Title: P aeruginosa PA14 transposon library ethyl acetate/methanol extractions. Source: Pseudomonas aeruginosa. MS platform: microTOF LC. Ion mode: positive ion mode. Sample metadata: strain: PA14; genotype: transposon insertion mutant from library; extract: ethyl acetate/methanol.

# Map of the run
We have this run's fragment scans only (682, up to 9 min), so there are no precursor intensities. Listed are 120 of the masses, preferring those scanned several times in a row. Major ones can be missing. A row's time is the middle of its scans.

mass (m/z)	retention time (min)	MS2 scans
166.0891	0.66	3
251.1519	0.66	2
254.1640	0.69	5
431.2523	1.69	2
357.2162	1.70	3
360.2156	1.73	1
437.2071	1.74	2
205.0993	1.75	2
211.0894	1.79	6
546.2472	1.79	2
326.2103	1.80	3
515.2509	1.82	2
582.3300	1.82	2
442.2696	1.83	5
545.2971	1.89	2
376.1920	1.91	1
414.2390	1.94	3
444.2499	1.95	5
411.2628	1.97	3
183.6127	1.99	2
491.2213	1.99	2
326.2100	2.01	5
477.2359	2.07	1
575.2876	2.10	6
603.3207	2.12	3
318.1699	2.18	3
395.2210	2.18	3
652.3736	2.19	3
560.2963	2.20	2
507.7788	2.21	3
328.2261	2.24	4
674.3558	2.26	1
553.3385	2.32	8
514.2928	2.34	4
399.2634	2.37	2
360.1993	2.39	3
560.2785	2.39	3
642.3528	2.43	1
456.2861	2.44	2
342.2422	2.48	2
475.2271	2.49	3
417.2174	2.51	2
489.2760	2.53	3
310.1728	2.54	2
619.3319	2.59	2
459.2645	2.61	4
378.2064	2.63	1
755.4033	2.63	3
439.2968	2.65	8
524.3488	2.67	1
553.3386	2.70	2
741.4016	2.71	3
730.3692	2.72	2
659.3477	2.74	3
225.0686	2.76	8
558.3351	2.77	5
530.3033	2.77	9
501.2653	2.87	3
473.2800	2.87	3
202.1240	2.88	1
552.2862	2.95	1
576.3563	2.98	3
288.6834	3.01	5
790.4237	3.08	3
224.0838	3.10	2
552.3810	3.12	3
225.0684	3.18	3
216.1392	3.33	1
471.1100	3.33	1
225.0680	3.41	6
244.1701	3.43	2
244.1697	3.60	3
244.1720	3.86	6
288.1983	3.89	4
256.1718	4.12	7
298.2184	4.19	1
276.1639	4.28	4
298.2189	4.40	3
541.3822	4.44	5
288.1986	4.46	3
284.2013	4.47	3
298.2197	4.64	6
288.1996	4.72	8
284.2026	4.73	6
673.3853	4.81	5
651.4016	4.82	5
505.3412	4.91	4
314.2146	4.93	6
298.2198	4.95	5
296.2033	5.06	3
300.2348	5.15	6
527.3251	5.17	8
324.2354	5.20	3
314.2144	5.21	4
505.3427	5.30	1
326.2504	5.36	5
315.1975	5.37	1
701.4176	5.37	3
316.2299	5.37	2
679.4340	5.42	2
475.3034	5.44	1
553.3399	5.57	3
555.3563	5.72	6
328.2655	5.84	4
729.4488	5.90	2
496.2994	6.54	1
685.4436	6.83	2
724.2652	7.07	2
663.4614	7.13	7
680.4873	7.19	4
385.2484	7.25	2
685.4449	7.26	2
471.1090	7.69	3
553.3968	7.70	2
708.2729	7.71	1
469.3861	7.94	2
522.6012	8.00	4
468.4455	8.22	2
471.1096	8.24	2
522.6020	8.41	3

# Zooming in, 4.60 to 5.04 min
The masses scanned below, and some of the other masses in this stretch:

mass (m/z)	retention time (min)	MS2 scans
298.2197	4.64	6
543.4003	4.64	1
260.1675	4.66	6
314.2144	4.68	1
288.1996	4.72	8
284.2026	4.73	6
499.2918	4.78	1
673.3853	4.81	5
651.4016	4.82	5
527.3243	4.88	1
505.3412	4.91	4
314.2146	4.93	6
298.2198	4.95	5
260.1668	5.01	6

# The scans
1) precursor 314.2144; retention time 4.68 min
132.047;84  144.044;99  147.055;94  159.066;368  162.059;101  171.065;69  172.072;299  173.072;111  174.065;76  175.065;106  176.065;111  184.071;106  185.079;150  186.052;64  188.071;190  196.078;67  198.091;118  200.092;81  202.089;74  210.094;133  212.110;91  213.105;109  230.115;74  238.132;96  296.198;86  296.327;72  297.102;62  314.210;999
Ion formula probably C20H28NO2+.

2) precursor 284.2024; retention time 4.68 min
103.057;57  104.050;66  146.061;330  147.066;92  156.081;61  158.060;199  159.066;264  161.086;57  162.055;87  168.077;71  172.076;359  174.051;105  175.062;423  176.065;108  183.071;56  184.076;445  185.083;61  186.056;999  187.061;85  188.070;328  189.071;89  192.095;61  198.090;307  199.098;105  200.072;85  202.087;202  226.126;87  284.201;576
Likely calcium adduct ion: CaC13H30N3O+.

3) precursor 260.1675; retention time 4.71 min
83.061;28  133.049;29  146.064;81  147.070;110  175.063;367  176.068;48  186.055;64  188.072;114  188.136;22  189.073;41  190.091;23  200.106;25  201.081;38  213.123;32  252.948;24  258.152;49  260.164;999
C16H22NO2+; most likely C16H21NO2 as [M+H]+. No structure assigned.
Candidates for C16H21NO2 [M+H]+, with the chance of each:
2-heptyl-3-hydroxy-4(1H)-Quinolone, CCCCCCCc1nc2ccccc2c(O)c1O 0.25
other 0.75

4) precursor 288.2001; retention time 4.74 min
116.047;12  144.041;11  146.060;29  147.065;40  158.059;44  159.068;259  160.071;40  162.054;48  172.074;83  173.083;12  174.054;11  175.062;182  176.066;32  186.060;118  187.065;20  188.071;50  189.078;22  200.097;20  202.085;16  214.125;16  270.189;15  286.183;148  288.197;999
Ion formula probably C18H26NO2+.

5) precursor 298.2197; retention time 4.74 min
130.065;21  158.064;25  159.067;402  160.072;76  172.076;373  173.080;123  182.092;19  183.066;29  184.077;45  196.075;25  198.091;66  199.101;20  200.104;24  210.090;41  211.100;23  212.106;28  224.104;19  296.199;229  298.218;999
[M+H]+ of C20H27NO; a weak lead is CCCCCCCCC=CCc1cc(=O)c2ccccc2[nH]1 or something close to it. Likely class: Quinolines and derivatives.

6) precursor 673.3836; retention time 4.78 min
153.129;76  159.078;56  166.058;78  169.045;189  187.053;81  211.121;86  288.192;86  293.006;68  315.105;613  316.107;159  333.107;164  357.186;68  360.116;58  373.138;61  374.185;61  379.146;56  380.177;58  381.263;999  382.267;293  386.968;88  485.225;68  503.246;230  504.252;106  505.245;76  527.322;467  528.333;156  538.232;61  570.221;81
Ion formula probably C32H58NaO13+. This scan alone may not settle the call.
Candidates for C32H58O13 [M+Na]+, with the chance of each:
Rha-Rha-C10-C10, CCCCCCCC(CC(=O)O)OC(=O)CC(CCCCCCC)OC1OC(C)C(O)C(O)C1OC1OC(C)C(O)C(O)C1O 0.25
CCCCCCCC(CC(=O)O)OC(=O)CC(CCCCCCC)OC1OC(C)C(O)C(OC2OC(C)C(O)C(O)C2O)C1O 0.06
CCCCCC(C)C(CC(=O)O)OC(=O)CC(OC1OC(C)C(O)C(O)C1OC1OC(C)C(O)C(O)C1O)C(C)CCCCC 0.06
other 0.63

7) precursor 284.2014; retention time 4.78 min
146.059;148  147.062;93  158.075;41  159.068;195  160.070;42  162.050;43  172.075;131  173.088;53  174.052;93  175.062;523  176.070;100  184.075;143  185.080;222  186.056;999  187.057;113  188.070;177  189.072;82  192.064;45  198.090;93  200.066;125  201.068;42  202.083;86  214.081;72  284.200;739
Ion formula probably C19H26NO+. This scan alone may not settle the call. Much of the strong signal is not assigned to this ion.

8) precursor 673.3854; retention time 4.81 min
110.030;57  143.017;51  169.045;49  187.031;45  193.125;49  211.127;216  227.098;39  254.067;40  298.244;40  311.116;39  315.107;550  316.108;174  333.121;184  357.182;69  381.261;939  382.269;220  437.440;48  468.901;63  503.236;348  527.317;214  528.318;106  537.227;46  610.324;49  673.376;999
[M+Na]+ of C32H58O13; a weak lead is Rha-Rha-C10-C10, CCCCCCCC(CC(=O)O)OC(=O)CC(CCCCCCC)OC1OC(C)C(O)C(O)C1OC1OC(C)C(O)C(O)C1O or something close to it. Likely class: Fatty Acyls. This scan alone may not settle the call.

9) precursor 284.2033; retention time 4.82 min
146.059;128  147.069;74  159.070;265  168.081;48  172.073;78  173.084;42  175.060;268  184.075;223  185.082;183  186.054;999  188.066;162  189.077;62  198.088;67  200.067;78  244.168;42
Ion formula probably C19H26NO+. This scan alone may not settle the call. Much of the strong signal is not assigned to this ion.

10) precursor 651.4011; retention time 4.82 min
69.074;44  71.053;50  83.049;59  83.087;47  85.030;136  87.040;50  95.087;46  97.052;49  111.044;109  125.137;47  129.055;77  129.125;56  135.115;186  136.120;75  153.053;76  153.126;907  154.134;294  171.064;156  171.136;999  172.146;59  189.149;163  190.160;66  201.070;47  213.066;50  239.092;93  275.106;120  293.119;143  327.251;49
Comes out with scan 8, and together they fit one molecule, C32H58O13, as [M+Na]+ there and [M+H]+ here. That would make the ion C32H59O13+.
Candidates for C32H58O13 [M+H]+, with the chance of each:
Rha-Rha-C10-C10, CCCCCCCC(CC(=O)O)OC(=O)CC(CCCCCCC)OC1OC(C)C(O)C(O)C1OC1OC(C)C(O)C(O)C1O 0.50
CCCCCCCC(CC(=O)O)OC(=O)CC(CCCCCCC)OC1OC(C)C(O)C(OC2OC(C)C(O)C(O)C2O)C1O 0.08
other 0.42

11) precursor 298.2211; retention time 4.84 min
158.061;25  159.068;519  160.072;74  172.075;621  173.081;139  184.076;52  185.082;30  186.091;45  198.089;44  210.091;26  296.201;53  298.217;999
[M+H]+ of C20H27NO; a weak lead is CCCCCCCCC=CCc1cc(=O)c2ccccc2[nH]1 or something close to it. Likely class: Quinolines and derivatives.

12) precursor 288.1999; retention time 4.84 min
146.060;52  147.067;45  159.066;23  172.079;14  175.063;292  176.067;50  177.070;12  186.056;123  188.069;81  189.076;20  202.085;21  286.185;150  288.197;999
Likely calcium adduct ion: CaC17H30N+.

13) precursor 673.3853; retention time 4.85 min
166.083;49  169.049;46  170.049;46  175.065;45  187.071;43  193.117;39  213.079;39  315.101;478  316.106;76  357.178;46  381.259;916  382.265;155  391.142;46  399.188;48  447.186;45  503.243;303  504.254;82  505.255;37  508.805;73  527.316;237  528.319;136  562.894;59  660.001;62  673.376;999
[M+Na]+ of C32H58O13; a weak lead is Rha-Rha-C10-C10, CCCCCCCC(CC(=O)O)OC(=O)CC(CCCCCCC)OC1OC(C)C(O)C(O)C1OC1OC(C)C(O)C(O)C1O or something close to it. Likely class: Fatty Acyls.

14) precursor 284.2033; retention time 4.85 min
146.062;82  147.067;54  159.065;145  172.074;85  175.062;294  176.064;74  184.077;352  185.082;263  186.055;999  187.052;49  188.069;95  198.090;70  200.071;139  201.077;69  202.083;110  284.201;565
Likely calcium adduct ion: CaC13H30N3O+.

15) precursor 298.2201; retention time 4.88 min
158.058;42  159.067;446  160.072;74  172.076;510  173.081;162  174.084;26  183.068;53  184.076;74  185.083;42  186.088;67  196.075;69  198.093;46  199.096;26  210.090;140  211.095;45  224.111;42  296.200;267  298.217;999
[M+H]+ of C20H27NO; a weak lead is CCCCCCCCC=CCc1cc(=O)c2ccccc2[nH]1 or something close to it. Likely class: Quinolines and derivatives.

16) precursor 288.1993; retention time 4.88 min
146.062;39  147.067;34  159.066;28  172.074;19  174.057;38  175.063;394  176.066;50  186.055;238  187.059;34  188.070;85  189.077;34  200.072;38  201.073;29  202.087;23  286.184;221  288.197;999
Composition C18H26NO2+; not identified further.

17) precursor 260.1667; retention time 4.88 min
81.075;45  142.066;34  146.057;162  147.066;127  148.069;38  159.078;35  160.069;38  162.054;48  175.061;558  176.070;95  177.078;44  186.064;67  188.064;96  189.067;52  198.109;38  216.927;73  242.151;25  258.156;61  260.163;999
Tentatively 2-heptyl-3-hydroxy-4(1H)-Quinolone, CCCCCCCc1nc2ccccc2c(O)c1O (C16H21NO2, [M+H]+).
Candidates for C16H21NO2 [M+H]+, with the chance of each:
2-heptyl-3-hydroxy-4(1H)-Quinolone, CCCCCCCc1nc2ccccc2c(O)c1O 0.65
other 0.35

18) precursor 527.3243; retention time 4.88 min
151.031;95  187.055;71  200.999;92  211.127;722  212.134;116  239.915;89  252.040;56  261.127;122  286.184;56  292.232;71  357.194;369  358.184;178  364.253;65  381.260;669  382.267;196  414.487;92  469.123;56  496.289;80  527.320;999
Composition C26H48NaO9+; not identified further. Likely class: Fatty Acyls.

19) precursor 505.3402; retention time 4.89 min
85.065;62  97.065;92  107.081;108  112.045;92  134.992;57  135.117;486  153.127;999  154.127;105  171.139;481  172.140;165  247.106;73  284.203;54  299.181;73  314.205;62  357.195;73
Likely Rha-C10-C10, CCCCCCCC(CC(=O)O)OC(=O)CC(CCCCCCC)OC1OC(C)C(O)C(O)C1O or a close isomer (C26H48O9, [M+H]+). Likely class: Fatty Acyls.

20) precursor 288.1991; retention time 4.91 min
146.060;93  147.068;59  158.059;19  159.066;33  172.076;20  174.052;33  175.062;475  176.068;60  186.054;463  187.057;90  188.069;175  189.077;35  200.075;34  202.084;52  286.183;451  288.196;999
Likely calcium adduct ion: CaC17H30N+.

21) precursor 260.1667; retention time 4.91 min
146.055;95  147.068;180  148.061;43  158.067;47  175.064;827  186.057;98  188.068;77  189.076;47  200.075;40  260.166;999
C16H22NO2+; most likely C16H21NO2 as [M+H]+. No structure assigned.
Candidates for C16H21NO2 [M+H]+, with the chance of each:
2-heptyl-3-hydroxy-4(1H)-Quinolone, CCCCCCCc1nc2ccccc2c(O)c1O 0.38
other 0.62

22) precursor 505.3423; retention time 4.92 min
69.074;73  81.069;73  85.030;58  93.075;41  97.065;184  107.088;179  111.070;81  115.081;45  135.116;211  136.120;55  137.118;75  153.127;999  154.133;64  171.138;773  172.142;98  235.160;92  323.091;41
Likely Rha-C10-C10, CCCCCCCC(CC(=O)O)OC(=O)CC(CCCCCCC)OC1OC(C)C(O)C(O)C1O or a close isomer (C26H48O9, [M+H]+). Likely class: Fatty Acyls.

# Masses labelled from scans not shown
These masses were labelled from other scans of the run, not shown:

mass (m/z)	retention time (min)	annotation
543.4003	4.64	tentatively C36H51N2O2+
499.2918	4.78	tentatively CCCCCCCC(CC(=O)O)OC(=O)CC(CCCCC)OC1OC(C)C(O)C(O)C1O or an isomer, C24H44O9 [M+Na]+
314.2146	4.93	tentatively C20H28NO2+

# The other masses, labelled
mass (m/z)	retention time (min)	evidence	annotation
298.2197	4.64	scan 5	tentatively CCCCCCCCC=CCc1cc(=O)c2ccccc2[nH]1 or an isomer, C20H27NO [M+H]+
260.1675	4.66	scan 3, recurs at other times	probably C16H21NO2 [M+H]+ (perhaps background, or a peak's tail)
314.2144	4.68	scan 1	tentatively C20H28NO2+
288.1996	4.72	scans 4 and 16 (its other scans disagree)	tentatively C18H26NO2+
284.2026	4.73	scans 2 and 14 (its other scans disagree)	probably a calcium adduct ion
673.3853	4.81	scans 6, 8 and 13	tentatively Rha-Rha-C10-C10 or an isomer, C32H58O13 [M+Na]+
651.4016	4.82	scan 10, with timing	probably [M+H]+ of the molecule that gives 673.3853 (tentatively Rha-Rha-C10-C10 or an isomer)
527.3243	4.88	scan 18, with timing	probably [M+Na]+ of the molecule that gives 505.3412 (likely Rha-C10-C10 or an isomer)
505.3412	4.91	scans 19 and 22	likely Rha-C10-C10 or an isomer, C26H48O9 [M+H]+
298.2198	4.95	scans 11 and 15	tentatively CCCCCCCCC=CCc1cc(=O)c2ccccc2[nH]1 or an isomer, C20H27NO [M+H]+
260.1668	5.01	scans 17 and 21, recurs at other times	tentatively 2-heptyl-3-hydroxy-4(1H)-Quinolone, C16H21NO2 [M+H]+ (perhaps background, or a peak's tail)

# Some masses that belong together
- At 4.81 min, 2 masses probably come from one molecule, tentatively Rha-Rha-C10-C10 or an isomer (C32H58O13): 673.3853 [M+Na]+ and 651.4016 [M+H]+.
- At 4.91 min, 2 masses probably come from one molecule, likely Rha-C10-C10 or an isomer (C26H48O9): 505.3412 [M+H]+ and 527.3243 [M+Na]+.